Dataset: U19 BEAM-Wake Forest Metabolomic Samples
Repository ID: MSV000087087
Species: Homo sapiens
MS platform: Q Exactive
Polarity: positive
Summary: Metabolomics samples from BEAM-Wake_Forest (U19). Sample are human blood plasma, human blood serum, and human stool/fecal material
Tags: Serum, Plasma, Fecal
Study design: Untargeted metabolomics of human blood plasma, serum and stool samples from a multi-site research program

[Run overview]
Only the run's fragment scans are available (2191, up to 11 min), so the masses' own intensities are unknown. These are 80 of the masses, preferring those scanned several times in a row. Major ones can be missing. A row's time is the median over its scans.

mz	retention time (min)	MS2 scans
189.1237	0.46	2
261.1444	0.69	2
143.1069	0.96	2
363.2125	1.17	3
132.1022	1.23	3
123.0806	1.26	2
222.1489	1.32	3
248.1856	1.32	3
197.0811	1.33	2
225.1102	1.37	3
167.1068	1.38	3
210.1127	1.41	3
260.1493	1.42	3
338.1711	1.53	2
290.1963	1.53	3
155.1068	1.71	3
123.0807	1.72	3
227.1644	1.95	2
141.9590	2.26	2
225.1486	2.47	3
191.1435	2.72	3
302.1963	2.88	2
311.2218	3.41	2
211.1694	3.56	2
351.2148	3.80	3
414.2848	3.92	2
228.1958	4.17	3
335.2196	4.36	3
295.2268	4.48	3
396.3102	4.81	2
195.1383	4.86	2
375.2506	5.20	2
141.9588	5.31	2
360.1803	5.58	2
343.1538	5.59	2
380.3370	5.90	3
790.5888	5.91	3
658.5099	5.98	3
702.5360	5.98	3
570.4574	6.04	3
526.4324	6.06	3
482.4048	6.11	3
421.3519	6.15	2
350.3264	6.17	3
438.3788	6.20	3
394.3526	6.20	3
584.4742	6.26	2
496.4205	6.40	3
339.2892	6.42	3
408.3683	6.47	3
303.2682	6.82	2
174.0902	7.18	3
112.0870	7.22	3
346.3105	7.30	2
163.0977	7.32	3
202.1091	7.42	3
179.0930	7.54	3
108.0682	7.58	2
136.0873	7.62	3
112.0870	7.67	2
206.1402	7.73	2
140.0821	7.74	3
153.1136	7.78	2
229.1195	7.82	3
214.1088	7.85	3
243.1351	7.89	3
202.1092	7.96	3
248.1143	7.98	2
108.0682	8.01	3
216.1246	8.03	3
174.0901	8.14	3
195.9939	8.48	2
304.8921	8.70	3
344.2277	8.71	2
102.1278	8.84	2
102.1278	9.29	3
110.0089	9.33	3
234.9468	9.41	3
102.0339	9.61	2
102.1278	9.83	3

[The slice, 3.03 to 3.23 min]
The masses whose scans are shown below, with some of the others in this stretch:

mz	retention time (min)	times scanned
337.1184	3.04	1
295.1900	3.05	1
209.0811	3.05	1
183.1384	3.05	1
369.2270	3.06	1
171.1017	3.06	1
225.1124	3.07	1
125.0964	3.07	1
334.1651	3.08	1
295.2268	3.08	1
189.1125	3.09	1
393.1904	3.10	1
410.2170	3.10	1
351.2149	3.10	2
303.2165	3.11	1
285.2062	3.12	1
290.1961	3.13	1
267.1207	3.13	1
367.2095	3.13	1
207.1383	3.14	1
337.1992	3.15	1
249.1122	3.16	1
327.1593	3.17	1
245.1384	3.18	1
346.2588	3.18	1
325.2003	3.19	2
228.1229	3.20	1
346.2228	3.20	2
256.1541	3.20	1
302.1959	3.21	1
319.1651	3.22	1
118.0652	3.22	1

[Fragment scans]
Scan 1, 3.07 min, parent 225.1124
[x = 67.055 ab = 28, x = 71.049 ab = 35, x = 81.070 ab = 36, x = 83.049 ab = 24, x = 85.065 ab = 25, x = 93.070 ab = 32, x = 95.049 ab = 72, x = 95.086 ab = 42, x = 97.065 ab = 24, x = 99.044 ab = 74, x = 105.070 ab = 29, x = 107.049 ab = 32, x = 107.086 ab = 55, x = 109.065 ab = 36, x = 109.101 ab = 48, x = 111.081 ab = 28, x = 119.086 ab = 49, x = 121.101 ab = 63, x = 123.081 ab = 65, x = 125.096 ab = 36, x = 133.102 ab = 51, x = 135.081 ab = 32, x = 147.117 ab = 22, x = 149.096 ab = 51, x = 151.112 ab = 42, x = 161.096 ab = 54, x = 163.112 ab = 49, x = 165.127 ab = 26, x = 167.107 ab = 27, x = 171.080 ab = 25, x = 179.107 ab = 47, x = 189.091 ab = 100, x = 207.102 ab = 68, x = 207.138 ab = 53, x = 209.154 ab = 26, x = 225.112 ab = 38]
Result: The ion is C12H17O4+.
Fragment ions: 225.112 C12H17O4+ precursor | 207.102 C12H15O3+ (H2O lost) | 189.091 C12H13O2+ (2 H2O lost) | 179.107 C11H15O2+ (CH2O2 lost) | 171.080 C12H11O+ (3 H2O lost) | 167.107 C10H15O2+ (C2H2O2 lost) | 163.112 C11H15O+ (CH2O3 lost) | 161.096 C11H13O+ (CH2O2 + H2O lost) | 151.112 C10H15O+ (C2H2O3 lost) | 149.096 C10H13O+ (C2H4O3 lost) | 147.117 C11H15+ (CH2O4 lost) | 135.081 C9H11O+ (C3H6O3 lost) | 133.102 C10H13+ (C2H4O4 lost) | 125.096 C8H13O+ (C4H4O3 lost) | 123.081 C8H11O+ (C4H6O3 lost) | 121.101 C9H13+ (C3H4O4 lost) | 119.086 C9H11+ (C3H6O4 lost) | 111.081 C7H11O+ (C5H6O3 lost) | 109.101 C8H13+ (C4H4O4 lost) | 109.065 C7H9O+ (C5H8O3 lost) | 107.086 C8H11+ (C4H6O4 lost) | 107.049 C7H7O+ (C5H10O3 lost) | 105.070 C8H9+ (C4H8O4 lost) | 99.044 C5H7O2+ (C7H10O2 lost) | 97.065 C6H9O+ (C6H8O3 lost) | 95.086 C7H11+ (C5H6O4 lost) | 95.049 C6H7O+ (C6H10O3 lost) | 93.070 C7H9+ (C5H8O4 lost) | 85.065 C5H9O+ (C7H8O3 lost) | 83.049 C5H7O+ (C7H10O3 lost) | 81.070 C6H9+ (C6H8O4 lost) | 71.049 C4H7O+ (C8H10O3 lost) | 67.055 C5H7+ (C7H10O4 lost)

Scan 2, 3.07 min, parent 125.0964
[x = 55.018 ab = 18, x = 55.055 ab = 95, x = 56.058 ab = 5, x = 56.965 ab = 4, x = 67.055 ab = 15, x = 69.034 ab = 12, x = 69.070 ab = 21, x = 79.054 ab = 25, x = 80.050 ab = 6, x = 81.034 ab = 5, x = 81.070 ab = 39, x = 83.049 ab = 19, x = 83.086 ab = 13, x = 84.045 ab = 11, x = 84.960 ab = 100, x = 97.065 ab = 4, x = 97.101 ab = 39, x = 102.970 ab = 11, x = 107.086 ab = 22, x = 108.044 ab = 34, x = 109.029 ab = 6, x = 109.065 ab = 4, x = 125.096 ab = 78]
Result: Likely formula C8H12O ([M+H]+, ion C8H13O+).
Fragment ions: 125.096 C8H13O+ precursor | 109.065 C7H9O+ (CH4 lost) | 107.086 C8H11+ (H2O lost) | 97.101 C7H13+ (CO lost) | 97.065 C6H9O+ (C2H4 lost) | 83.086 C6H11+ (C2H2O lost) | 83.049 C5H7O+ (C3H6 lost) | 81.070 C6H9+ (C2H4O lost) | 81.034 C5H5O+ (C3H8 lost) | 79.054 C6H7+ (C2H6O lost) | 69.070 C5H9+ (C3H4O lost) | 69.034 C4H5O+ (C4H8 lost) | 67.055 C5H7+ (C3H6O lost) | 55.055 C4H7+ (C4H6O lost) | 55.018 C3H3O+ (C5H10 lost)

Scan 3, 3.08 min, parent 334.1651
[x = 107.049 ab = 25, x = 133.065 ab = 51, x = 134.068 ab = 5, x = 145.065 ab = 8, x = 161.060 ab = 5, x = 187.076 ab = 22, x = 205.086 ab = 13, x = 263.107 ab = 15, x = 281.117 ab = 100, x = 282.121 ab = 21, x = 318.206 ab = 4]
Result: Likely formula C18H20O5 ([M+NH4]+, ion C18H24NO5+).
Fragment ions: 281.117 C18H17O3+ (2 H2O + NH3 lost) | 263.107 C18H15O2+ | 205.086 C12H13O3+ (C6H11NO2 lost) | 187.076 C12H11O2+ (C6H13NO3 lost) | 161.060 C10H9O2+ (C8H15NO3 lost) | 145.065 C10H9O+ (C8H15NO4 lost) | 133.065 C9H9O+ | 107.049 C7H7O+

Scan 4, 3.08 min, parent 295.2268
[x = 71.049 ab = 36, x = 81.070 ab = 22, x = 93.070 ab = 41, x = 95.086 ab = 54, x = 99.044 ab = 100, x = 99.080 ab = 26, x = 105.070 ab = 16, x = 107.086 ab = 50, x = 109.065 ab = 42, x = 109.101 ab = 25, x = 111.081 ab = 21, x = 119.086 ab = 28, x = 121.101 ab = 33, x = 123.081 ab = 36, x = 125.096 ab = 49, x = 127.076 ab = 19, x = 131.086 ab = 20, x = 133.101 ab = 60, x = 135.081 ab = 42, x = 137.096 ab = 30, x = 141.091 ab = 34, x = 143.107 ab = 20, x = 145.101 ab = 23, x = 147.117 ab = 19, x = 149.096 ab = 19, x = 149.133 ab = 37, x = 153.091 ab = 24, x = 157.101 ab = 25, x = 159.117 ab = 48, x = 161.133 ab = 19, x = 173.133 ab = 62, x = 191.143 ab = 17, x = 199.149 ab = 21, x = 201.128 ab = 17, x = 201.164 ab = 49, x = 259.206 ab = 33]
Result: The ion is C18H31O3+.
Fragment ions: 259.206 C18H27O+ (2 H2O lost) | 201.164 C15H21+ | 199.149 C15H19+ | 191.143 C13H19O+ (C5H12O2 lost) | 161.133 C12H17+ (C6H14O3 lost) | 159.117 C12H15+ | 157.101 C12H13+ | 153.091 C9H13O2+ (C9H18O lost) | 149.133 C11H17+ (C7H14O3 lost) | 149.096 C10H13O+ (C8H18O2 lost) | 147.117 C11H15+ (C7H16O3 lost) | 145.101 C11H13+ | 143.107 C8H15O2+ (C10H16O lost) | 141.091 C8H13O2+ (C10H18O lost) | 137.096 C9H13O+ (C9H18O2 lost) | 135.081 C9H11O+ (C9H20O2 lost) | 133.101 C10H13+ (C8H18O3 lost) | 131.086 C10H11+ | 127.076 C7H11O2+ (C11H20O lost) | 125.096 C8H13O+ (C10H18O2 lost) | 123.081 C8H11O+ (C10H20O2 lost) | 121.101 C9H13+ (C9H18O3 lost) | 119.086 C9H11+ (C9H20O3 lost) | 111.081 C7H11O+ (C11H20O2 lost) | 109.101 C8H13+ (C10H18O3 lost) | 109.065 C7H9O+ (C11H22O2 lost) | 107.086 C8H11+ (C10H20O3 lost) | 105.070 C8H9+ (C10H22O3 lost) | 99.080 C6H11O+ (C12H20O2 lost) | 99.044 C5H7O2+ (C13H24O lost) | 95.086 C7H11+ | 93.070 C7H9+ | 81.070 C6H9+ | 71.049 C4H7O+

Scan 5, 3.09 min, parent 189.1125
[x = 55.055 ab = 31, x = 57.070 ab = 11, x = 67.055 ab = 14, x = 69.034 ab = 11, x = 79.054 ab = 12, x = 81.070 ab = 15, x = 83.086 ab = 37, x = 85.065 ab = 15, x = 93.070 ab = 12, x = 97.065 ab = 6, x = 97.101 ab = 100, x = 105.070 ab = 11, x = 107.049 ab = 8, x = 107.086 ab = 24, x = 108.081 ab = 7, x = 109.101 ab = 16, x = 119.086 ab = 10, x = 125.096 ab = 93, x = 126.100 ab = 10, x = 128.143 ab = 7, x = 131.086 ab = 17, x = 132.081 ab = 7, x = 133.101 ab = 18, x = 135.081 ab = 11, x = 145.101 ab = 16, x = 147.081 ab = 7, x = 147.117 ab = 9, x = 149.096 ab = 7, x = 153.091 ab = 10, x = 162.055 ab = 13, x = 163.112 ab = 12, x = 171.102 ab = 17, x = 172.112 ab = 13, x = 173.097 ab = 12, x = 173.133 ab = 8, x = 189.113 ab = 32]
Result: Likely formula C9H16O4 ([M+H]+, ion C9H17O4+). Class: Fatty Acyls.
Possible structures for C9H16O4 [M+H]+ (probability): Azelaic acid, O=C(O)CCCCCCCC(=O)O 0.49 | 3-ethylheptanedioic acid, CCC(CCCC(=O)O)CC(=O)O 0.03 | 3,4-dimethylheptanedioic acid, CC(CCC(=O)O)C(C)CC(=O)O 0.03 | not listed 0.45
Fragment ions: 189.113 C9H17O4+ precursor | 171.102 C9H15O3+ (H2O lost) | 153.091 C9H13O2+ (2 H2O lost) | 135.081 C9H11O+ (3 H2O lost) | 125.096 C8H13O+ (CH2O2 + H2O lost) | 109.101 C8H13+ (CH4O4 lost) | 107.086 C8H11+ | 107.049 C7H7O+ | 105.070 C8H9+ | 97.101 C7H13+ (C2H4O4 lost) | 97.065 C6H9O+ (C3H8O3 lost) | 93.070 C7H9+ | 85.065 C5H9O+ (C4H8O3 lost) | 83.086 C6H11+ (C3H6O4 lost) | 81.070 C6H9+ (C3H8O4 lost) | 79.054 C6H7+ | 69.034 C4H5O+ (C5H12O3 lost) | 67.055 C5H7+ (C4H10O4 lost) | 57.070 C4H9+ (C5H8O4 lost) | 55.055 C4H7+ (C5H10O4 lost)

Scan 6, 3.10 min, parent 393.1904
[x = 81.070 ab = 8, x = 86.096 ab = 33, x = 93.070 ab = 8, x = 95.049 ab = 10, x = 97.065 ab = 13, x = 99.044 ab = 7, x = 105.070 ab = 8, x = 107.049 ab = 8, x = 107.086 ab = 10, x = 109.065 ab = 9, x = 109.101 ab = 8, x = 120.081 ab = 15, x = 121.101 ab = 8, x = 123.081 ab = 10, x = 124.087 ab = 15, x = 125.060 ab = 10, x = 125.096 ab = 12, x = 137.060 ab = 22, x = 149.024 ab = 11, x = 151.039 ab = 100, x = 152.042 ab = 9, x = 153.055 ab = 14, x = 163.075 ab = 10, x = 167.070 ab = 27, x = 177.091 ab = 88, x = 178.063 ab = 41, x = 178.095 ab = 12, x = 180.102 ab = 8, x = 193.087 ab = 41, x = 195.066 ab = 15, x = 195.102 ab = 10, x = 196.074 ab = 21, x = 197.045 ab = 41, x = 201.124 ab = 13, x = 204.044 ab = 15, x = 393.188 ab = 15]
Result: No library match. No formula scored well. Low-mass fragments fit 153.055 C8H9O3+, 137.060 C8H9O2+, 125.096 C8H13O+, 125.060 C7H9O2+, 124.087 C6H10N3+, 123.081 C8H11O+, 121.101 C9H13+, 120.081 C8H10N+, 109.101 C8H13+, 109.065 C7H9O+, 107.086 C8H11+, 107.049 C7H7O+, 105.070 C8H9+, 99.044 C5H7O2+, 97.065 C6H9O+, 95.049 C6H7O+, 93.070 C7H9+, 86.096 C5H12N+, 81.070 C6H9+. Commonly read as 86.096 (leucine or isoleucine immonium), though other structures fit.

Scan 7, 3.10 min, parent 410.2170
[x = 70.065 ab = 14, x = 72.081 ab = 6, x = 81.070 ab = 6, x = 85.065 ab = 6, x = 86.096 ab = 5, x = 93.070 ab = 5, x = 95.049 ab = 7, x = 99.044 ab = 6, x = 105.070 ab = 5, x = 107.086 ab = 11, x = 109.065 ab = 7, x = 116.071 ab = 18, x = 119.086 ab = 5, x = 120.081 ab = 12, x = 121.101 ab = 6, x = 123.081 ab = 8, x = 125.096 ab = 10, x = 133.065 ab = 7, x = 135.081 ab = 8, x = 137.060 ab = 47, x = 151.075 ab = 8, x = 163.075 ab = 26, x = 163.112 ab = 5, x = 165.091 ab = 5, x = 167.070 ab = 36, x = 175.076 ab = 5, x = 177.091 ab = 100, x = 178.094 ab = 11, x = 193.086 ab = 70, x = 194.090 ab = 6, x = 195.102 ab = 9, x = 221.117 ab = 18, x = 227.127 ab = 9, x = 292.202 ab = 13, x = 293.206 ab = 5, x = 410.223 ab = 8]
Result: Likely formula C21H28O7 ([M+NH4]+, ion C21H32NO7+).
Fragment ions: 227.127 C12H19O4+ (C9H13NO3 lost) | 221.117 C13H17O3+ (C8H15NO4 lost) | 195.102 C11H15O3+ | 193.086 C11H13O3+ | 177.091 C11H13O2+ | 175.076 C11H11O2+ | 167.070 C9H11O3+ | 165.091 C10H13O2+ | 163.112 C11H15O+ | 163.075 C10H11O2+ | 151.075 C9H11O2+ | 137.060 C8H9O2+ | 135.081 C9H11O+ | 133.065 C9H9O+ | 125.096 C8H13O+ | 123.081 C8H11O+ | 121.101 C9H13+ | 119.086 C9H11+ | 109.065 C7H9O+ | 107.086 C8H11+ | 105.070 C8H9+ | 99.044 C5H7O2+ | 95.049 C6H7O+ | 93.070 C7H9+ | 85.065 C5H9O+ | 81.070 C6H9+

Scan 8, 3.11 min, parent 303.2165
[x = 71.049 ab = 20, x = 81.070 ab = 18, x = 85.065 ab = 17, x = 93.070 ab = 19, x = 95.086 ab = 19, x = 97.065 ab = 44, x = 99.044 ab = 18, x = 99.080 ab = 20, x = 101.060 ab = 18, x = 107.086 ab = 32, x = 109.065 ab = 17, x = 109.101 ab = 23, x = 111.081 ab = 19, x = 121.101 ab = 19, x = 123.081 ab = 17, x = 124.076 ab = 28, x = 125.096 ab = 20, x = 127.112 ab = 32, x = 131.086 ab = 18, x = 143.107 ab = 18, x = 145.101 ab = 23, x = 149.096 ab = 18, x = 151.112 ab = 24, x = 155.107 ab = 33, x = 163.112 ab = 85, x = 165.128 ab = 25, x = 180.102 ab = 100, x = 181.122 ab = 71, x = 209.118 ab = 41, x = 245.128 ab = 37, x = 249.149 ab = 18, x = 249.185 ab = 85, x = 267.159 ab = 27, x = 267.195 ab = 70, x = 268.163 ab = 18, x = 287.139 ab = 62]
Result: Likely formula C16H30O5 ([M+H]+, ion C16H31O5+).
Fragment ions: 267.195 C16H27O3+ (2 H2O lost) | 249.185 C16H25O2+ (3 H2O lost) | 165.128 C11H17O+ | 163.112 C11H15O+ | 155.107 C9H15O2+ (C7H16O3 lost) | 151.112 C10H15O+ | 149.096 C10H13O+ | 145.101 C11H13+ | 143.107 C8H15O2+ (C8H16O3 lost) | 131.086 C10H11+ | 127.112 C8H15O+ (C8H16O4 lost) | 125.096 C8H13O+ (C8H18O4 lost) | 123.081 C8H11O+ | 121.101 C9H13+ | 111.081 C7H11O+ (C9H20O4 lost) | 109.101 C8H13+ (C8H18O5 lost) | 109.065 C7H9O+ | 107.086 C8H11+ | 101.060 C5H9O2+ | 99.080 C6H11O+ | 99.044 C5H7O2+ | 97.065 C6H9O+ | 95.086 C7H11+ | 93.070 C7H9+ | 85.065 C5H9O+ | 81.070 C6H9+ | 71.049 C4H7O+

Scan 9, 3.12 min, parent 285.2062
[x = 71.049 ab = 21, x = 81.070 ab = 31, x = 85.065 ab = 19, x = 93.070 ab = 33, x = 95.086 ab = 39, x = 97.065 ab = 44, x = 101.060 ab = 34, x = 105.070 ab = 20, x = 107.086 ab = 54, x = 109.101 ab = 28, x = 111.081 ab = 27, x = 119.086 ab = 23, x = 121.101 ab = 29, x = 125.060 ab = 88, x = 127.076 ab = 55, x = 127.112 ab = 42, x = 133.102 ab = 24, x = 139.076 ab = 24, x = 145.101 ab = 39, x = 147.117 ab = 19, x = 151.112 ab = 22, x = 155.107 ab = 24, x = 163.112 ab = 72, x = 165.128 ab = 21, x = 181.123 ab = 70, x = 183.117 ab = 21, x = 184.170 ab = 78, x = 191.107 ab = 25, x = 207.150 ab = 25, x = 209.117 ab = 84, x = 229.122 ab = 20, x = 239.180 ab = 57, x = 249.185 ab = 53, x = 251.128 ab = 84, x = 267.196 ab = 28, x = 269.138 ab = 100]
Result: Elutes with scan 8, and together they fit one molecule, C16H30O5, as [M+H]+ there and [M+H-H2O]+ here. The ion is then C16H29O4+.
Fragment ions: 267.196 C16H27O3+ (H2O lost) | 249.185 C16H25O2+ (2 H2O lost) | 183.117 C14H15+ | 181.123 C11H17O2+ (C5H12O2 lost) | 165.128 C11H17O+ (C5H12O3 lost) | 155.107 C9H15O2+ (C7H14O2 lost) | 151.112 C10H15O+ (C6H14O3 lost) | 147.117 C11H15+ | 145.101 C11H13+ | 139.076 C8H11O2+ (C8H18O2 lost) | 133.102 C10H13+ | 127.112 C8H15O+ (C8H14O3 lost) | 127.076 C7H11O2+ (C9H18O2 lost) | 125.060 C7H9O2+ (C9H20O2 lost) | 121.101 C9H13+ (C7H16O4 lost) | 119.086 C9H11+ | 111.081 C7H11O+ (C9H18O3 lost) | 109.101 C8H13+ (C8H16O4 lost) | 107.086 C8H11+ (C8H18O4 lost) | 105.070 C8H9+ | 101.060 C5H9O2+ (C11H20O2 lost) | 97.065 C6H9O+ (C10H20O3 lost) | 95.086 C7H11+ (C9H18O4 lost) | 93.070 C7H9+ (C9H20O4 lost) | 85.065 C5H9O+ | 81.070 C6H9+ | 71.049 C4H7O+

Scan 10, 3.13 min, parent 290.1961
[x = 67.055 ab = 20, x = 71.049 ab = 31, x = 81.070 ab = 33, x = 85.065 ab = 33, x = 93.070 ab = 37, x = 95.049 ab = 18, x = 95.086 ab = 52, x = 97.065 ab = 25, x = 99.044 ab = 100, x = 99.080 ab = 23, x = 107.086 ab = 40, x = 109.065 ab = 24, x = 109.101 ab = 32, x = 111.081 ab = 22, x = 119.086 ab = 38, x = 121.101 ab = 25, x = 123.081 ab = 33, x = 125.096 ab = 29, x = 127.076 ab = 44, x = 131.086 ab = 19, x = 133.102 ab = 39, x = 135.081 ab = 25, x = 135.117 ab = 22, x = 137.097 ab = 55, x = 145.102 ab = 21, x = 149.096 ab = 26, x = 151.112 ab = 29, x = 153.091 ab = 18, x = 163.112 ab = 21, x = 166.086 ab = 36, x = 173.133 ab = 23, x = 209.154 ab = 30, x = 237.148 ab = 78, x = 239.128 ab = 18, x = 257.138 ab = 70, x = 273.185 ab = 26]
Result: Likely formula C14H24O5 ([M+NH4]+, ion C14H28NO5+).
Fragment ions: 237.148 C14H21O3+ (2 H2O + NH3 lost) | 209.154 C13H21O2+ | 173.133 C13H17+ | 163.112 C11H15O+ | 153.091 C9H13O2+ | 151.112 C10H15O+ | 149.096 C10H13O+ | 145.102 C11H13+ | 137.097 C9H13O+ | 135.117 C10H15+ | 135.081 C9H11O+ | 133.102 C10H13+ | 131.086 C10H11+ | 127.076 C7H11O2+ (C7H17NO3 lost) | 125.096 C8H13O+ (C6H15NO4 lost) | 123.081 C8H11O+ | 121.101 C9H13+ | 119.086 C9H11+ | 111.081 C7H11O+ (C7H17NO4 lost) | 109.101 C8H13+ (C6H15NO5 lost) | 109.065 C7H9O+ | 107.086 C8H11+ | 99.080 C6H11O+ (C8H17NO4 lost) | 99.044 C5H7O2+ (C9H21NO3 lost) | 97.065 C6H9O+ (C8H19NO4 lost) | 95.086 C7H11+ (C7H17NO5 lost) | 95.049 C6H7O+ | 93.070 C7H9+ | 85.065 C5H9O+ | 81.070 C6H9+ | 71.049 C4H7O+ | 67.055 C5H7+

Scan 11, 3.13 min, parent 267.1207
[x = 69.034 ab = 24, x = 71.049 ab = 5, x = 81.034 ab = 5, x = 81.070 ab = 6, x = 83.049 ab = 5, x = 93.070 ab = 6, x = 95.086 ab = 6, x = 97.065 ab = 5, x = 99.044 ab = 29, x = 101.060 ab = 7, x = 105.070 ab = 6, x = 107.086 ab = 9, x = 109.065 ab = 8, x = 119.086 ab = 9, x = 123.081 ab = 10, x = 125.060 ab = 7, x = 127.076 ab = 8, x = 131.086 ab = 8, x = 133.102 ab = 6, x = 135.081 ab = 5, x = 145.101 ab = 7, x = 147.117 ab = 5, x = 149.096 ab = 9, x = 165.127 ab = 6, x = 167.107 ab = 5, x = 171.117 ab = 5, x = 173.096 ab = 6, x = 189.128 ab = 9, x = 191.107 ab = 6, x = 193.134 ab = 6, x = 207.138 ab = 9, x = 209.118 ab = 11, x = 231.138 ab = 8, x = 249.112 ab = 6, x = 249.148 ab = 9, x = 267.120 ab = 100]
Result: Likely formula C12H20O5 ([M+Na]+, ion C12H20NaO5+). This scan alone may not settle the call.
Fragment ions: 267.120 C12H20NaO5+ precursor | 209.118 C12H17O3+ | 191.107 C12H15O2+ | 173.096 C12H13O+ | 167.107 C10H15O2+ (C2H5NaO3 lost) | 165.127 C11H17O+ (CH3NaO4 lost) | 149.096 C10H13O+ | 147.117 C11H15+ | 145.101 C11H13+ | 135.081 C9H11O+ | 133.102 C10H13+ | 131.086 C10H11+ | 127.076 C7H11O2+ (C5H9NaO3 lost) | 125.060 C7H9O2+ (C5H11NaO3 lost) | 123.081 C8H11O+ (C4H9NaO4 lost) | 119.086 C9H11+ | 109.065 C7H9O+ (C5H11NaO4 lost) | 107.086 C8H11+ (C4H9NaO5 lost) | 105.070 C8H9+ | 101.060 C5H9O2+ (C7H11NaO3 lost) | 99.044 C5H7O2+ (C7H13NaO3 lost) | 97.065 C6H9O+ (C6H11NaO4 lost) | 95.086 C7H11+ (C5H9NaO5 lost) | 93.070 C7H9+ (C5H11NaO5 lost) | 83.049 C5H7O+ (C7H13NaO4 lost) | 81.070 C6H9+ (C6H11NaO5 lost) | 81.034 C5H5O+ (C7H15NaO4 lost) | 71.049 C4H7O+ (C8H13NaO4 lost) | 69.034 C4H5O+ (C8H15NaO4 lost)

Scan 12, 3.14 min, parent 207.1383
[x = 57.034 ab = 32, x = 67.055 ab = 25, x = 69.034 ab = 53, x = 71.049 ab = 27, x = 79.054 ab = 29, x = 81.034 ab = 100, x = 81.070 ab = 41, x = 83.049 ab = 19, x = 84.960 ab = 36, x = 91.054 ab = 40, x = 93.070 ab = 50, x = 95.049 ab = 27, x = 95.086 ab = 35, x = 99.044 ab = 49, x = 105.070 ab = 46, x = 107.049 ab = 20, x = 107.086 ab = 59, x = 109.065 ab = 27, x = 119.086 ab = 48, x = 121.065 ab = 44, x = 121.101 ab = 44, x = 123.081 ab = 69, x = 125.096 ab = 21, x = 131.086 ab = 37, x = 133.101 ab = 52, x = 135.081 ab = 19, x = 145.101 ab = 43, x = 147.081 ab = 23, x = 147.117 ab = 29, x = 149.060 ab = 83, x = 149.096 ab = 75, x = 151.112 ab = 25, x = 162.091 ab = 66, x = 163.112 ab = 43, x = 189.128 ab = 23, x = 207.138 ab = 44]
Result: The ion is C13H19O2+.
Fragment ions: 207.138 C13H19O2+ precursor | 189.128 C13H17O+ (H2O lost) | 163.112 C11H15O+ (C2H4O lost) | 151.112 C10H15O+ (C3H4O lost) | 149.096 C10H13O+ (C3H6O lost) | 149.060 C9H9O2+ (C4H10 lost) | 147.117 C11H15+ (C2H4O2 lost) | 147.081 C10H11O+ (C3H8O lost) | 145.101 C11H13+ (C2H6O2 lost) | 135.081 C9H11O+ (C4H8O lost) | 133.101 C10H13+ (C3H6O2 lost) | 131.086 C10H11+ (C3H8O2 lost) | 125.096 C8H13O+ (C5H6O lost) | 123.081 C8H11O+ (C5H8O lost) | 121.101 C9H13+ (C4H6O2 lost) | 121.065 C8H9O+ (C5H10O lost) | 119.086 C9H11+ (C4H8O2 lost) | 109.065 C7H9O+ (C6H10O lost) | 107.086 C8H11+ (C5H8O2 lost) | 107.049 C7H7O+ (C6H12O lost) | 105.070 C8H9+ (C5H10O2 lost) | 99.044 C5H7O2+ (C8H12 lost) | 95.086 C7H11+ (C6H8O2 lost) | 95.049 C6H7O+ (C7H12O lost) | 93.070 C7H9+ (C6H10O2 lost) | 91.054 C7H7+ (C6H12O2 lost) | 83.049 C5H7O+ (C8H12O lost) | 81.070 C6H9+ (C7H10O2 lost) | 81.034 C5H5O+ (C8H14O lost) | 79.054 C6H7+ (C7H12O2 lost) | 71.049 C4H7O+ (C9H12O lost) | 69.034 C4H5O+ (C9H14O lost) | 67.055 C5H7+ (C8H12O2 lost) | 57.034 C3H5O+ (C10H14O lost)

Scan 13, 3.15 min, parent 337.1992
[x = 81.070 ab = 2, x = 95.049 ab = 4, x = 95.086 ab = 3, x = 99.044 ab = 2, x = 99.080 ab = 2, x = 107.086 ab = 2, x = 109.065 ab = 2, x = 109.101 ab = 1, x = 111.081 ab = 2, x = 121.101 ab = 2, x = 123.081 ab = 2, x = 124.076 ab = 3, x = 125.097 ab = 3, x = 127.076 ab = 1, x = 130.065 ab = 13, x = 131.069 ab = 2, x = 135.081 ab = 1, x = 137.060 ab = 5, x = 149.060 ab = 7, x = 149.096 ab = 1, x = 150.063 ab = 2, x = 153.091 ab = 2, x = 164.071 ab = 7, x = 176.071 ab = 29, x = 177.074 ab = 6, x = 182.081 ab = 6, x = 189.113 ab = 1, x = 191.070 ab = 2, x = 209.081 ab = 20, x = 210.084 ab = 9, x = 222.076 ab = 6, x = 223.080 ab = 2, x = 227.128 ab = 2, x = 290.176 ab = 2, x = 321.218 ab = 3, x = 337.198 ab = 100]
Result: Tentative composition C17H30NaO5+. This ion alone may not settle the call.

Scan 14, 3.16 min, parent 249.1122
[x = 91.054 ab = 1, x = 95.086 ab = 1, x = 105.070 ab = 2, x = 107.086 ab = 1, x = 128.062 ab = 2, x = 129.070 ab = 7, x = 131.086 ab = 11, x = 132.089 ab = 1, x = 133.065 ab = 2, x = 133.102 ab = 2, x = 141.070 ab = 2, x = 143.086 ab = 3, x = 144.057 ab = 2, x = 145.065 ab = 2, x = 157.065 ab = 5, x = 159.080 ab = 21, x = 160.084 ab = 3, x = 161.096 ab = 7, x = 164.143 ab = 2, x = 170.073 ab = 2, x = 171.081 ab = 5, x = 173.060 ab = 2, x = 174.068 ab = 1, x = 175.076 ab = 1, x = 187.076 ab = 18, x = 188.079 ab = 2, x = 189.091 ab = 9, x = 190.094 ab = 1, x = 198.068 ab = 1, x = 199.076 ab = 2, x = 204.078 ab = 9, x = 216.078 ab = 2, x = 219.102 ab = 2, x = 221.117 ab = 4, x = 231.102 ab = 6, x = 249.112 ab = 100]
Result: The ion is C14H17O4+.
Fragment ions: 249.112 C14H17O4+ precursor | 231.102 C14H15O3+ (H2O lost) | 221.117 C13H17O3+ (CO lost) | 219.102 C13H15O3+ (CH2O lost) | 216.078 C13H12O3+• | 204.078 C12H12O3+• | 199.076 C13H11O2+ | 189.091 C12H13O2+ (C2H4O2 lost) | 187.076 C12H11O2+ (C2H6O2 lost) | 175.076 C11H11O2+ (C3H6O2 lost) | 173.060 C11H9O2+ (C3H8O2 lost) | 171.081 C12H11O+ (C2H6O3 lost) | 170.073 C12H10O+• | 161.096 C11H13O+ (C3H4O3 lost) | 159.080 C11H11O+ (C3H6O3 lost) | 157.065 C11H9O+ (C3H8O3 lost) | 145.065 C10H9O+ (C4H8O3 lost) | 143.086 C11H11+ (C3H6O4 lost) | 141.070 C11H9+ (C3H8O4 lost) | 133.102 C10H13+ (C4H4O4 lost) | 133.065 C9H9O+ (C5H8O3 lost) | 131.086 C10H11+ (C4H6O4 lost) | 129.070 C10H9+ (C4H8O4 lost) | 128.062 C10H8+• | 107.086 C8H11+ (C6H6O4 lost) | 105.070 C8H9+ (C6H8O4 lost) | 95.086 C7H11+ (C7H6O4 lost) | 91.054 C7H7+ (C7H10O4 lost)

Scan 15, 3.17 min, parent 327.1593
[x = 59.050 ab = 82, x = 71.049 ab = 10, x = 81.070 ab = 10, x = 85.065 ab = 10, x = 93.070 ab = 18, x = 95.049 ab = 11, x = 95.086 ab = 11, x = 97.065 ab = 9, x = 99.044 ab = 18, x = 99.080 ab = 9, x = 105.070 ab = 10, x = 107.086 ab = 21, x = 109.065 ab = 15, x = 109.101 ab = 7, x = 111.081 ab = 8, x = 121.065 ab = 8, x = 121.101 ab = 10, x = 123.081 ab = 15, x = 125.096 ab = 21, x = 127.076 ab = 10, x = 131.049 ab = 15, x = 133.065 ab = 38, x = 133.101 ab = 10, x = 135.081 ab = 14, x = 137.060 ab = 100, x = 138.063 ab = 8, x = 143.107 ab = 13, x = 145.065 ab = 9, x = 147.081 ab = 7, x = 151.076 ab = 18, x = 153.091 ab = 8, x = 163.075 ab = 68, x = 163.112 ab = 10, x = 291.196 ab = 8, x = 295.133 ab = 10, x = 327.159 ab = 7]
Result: The ion is C20H23O4+.
Fragment ions: 327.159 C20H23O4+ precursor | 295.133 C19H19O3+ (CH4O lost) | 163.112 C11H15O+ (C9H8O3 lost) | 163.075 C10H11O2+ (C10H12O2 lost) | 153.091 C9H13O2+ (C11H10O2 lost) | 151.076 C9H11O2+ (C11H12O2 lost) | 147.081 C10H11O+ (C10H12O3 lost) | 145.065 C10H9O+ (C10H14O3 lost) | 143.107 C8H15O2+ (C12H8O2 lost) | 137.060 C8H9O2+ (C12H14O2 lost) | 135.081 C9H11O+ (C11H12O3 lost) | 133.101 C10H13+ (C10H10O4 lost) | 133.065 C9H9O+ (C11H14O3 lost) | 131.049 C9H7O+ (C11H16O3 lost) | 127.076 C7H11O2+ | 125.096 C8H13O+ | 123.081 C8H11O+ | 121.101 C9H13+ | 121.065 C8H9O+ | 111.081 C7H11O+ | 109.101 C8H13+ | 109.065 C7H9O+ | 107.086 C8H11+ | 105.070 C8H9+ | 99.080 C6H11O+ | 99.044 C5H7O2+ | 97.065 C6H9O+ | 95.086 C7H11+ | 95.049 C6H7O+ | 93.070 C7H9+ | 85.065 C5H9O+ | 81.070 C6H9+ | 71.049 C4H7O+ | 59.050 C3H7O+

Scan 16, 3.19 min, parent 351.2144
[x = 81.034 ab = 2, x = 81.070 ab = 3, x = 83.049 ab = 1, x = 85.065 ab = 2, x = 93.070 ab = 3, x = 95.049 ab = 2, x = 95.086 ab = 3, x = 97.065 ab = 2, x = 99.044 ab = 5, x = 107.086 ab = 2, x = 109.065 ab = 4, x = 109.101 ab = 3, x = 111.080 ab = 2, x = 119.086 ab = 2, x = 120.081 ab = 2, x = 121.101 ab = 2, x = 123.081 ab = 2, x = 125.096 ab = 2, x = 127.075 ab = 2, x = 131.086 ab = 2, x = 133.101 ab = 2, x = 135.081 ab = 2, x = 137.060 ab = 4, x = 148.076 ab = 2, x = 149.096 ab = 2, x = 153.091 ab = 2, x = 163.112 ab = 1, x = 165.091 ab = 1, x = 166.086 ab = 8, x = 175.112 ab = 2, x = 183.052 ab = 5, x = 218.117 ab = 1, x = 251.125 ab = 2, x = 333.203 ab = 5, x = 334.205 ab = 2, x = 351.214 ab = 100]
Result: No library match. No formula scored well. Neutral losses: H2O to 333.203. Low-mass fragments fit 149.096 C10H13O+, 137.060 C8H9O2+, 135.081 C9H11O+, 133.101 C10H13+, 131.086 C10H11+, 127.075 C7H11O2+, 125.096 C8H13O+, 123.081 C8H11O+, 121.101 C9H13+, 120.081 C8H10N+, 119.086 C9H11+, 111.080 C7H11O+, 109.101 C8H13+, 109.065 C7H9O+, 107.086 C8H11+, 99.044 C5H7O2+, 97.065 C6H9O+, 95.086 C7H11+, 95.049 C6H7O+, 93.070 C7H9+, 85.065 C5H9O+, 83.049 C5H7O+, 81.070 C6H9+, 81.034 C5H5O+. Commonly read as 120.081 (phenylalanine immonium), though other structures fit.

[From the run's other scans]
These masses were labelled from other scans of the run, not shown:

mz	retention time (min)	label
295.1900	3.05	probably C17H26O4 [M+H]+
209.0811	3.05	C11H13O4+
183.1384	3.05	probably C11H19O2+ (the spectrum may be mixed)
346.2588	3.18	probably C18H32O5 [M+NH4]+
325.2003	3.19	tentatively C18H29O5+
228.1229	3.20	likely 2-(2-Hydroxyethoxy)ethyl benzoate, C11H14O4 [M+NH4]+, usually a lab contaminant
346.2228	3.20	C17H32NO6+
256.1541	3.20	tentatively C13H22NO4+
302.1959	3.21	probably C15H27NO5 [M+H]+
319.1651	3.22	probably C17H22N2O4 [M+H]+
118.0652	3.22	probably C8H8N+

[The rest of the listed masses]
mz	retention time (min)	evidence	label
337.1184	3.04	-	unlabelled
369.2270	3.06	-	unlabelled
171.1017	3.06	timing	probably [M+H-H2O]+ of the molecule that gives 189.1125 (C9H16O4)
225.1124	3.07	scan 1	C12H17O4+
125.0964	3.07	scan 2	probably C8H12O [M+H]+
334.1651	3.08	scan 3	probably C18H20O5 [M+NH4]+
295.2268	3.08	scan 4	C18H31O3+
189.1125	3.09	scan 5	probably C9H16O4 [M+H]+
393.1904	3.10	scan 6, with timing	probably [M+H]+ of the molecule that gives 410.2170 (C21H28O7)
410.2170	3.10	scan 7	probably C21H28O7 [M+NH4]+
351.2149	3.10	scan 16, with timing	probably [M+Na]+ of the molecule that gives 346.2588 (C18H32O5)
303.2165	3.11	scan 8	probably C16H30O5 [M+H]+
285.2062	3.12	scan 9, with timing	probably [M+H-H2O]+ of the molecule that gives 303.2165 (C16H30O5)
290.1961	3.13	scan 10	probably C14H24O5 [M+NH4]+
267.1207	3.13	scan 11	probably C12H20O5 [M+Na]+
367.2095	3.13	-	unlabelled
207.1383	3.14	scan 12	C13H19O2+
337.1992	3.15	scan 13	tentatively C17H30NaO5+
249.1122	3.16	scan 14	C14H17O4+
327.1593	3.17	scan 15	C20H23O4+
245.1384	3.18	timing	probably [M+H]+ of the molecule that gives 267.1207 (C12H20O5)

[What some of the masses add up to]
- At 3.09 min, 2 masses probably come from one molecule, C9H16O4: 189.1125 [M+H]+ and 171.1017 [M+H-H2O]+.
- At 3.10 min, 2 masses probably come from one molecule, C21H28O7: 410.2170 [M+NH4]+ and 393.1904 [M+H]+.
- At 3.11 min, 2 masses probably come from one molecule, C16H30O5: 303.2165 [M+H]+ and 285.2062 [M+H-H2O]+.
- At 3.13 min, 2 masses probably come from one molecule, C12H20O5: 267.1207 [M+Na]+ and 245.1384 [M+H]+.
- At 3.18 min, 2 masses probably come from one molecule, C18H32O5: 346.2588 [M+NH4]+ and 351.2149 [M+Na]+.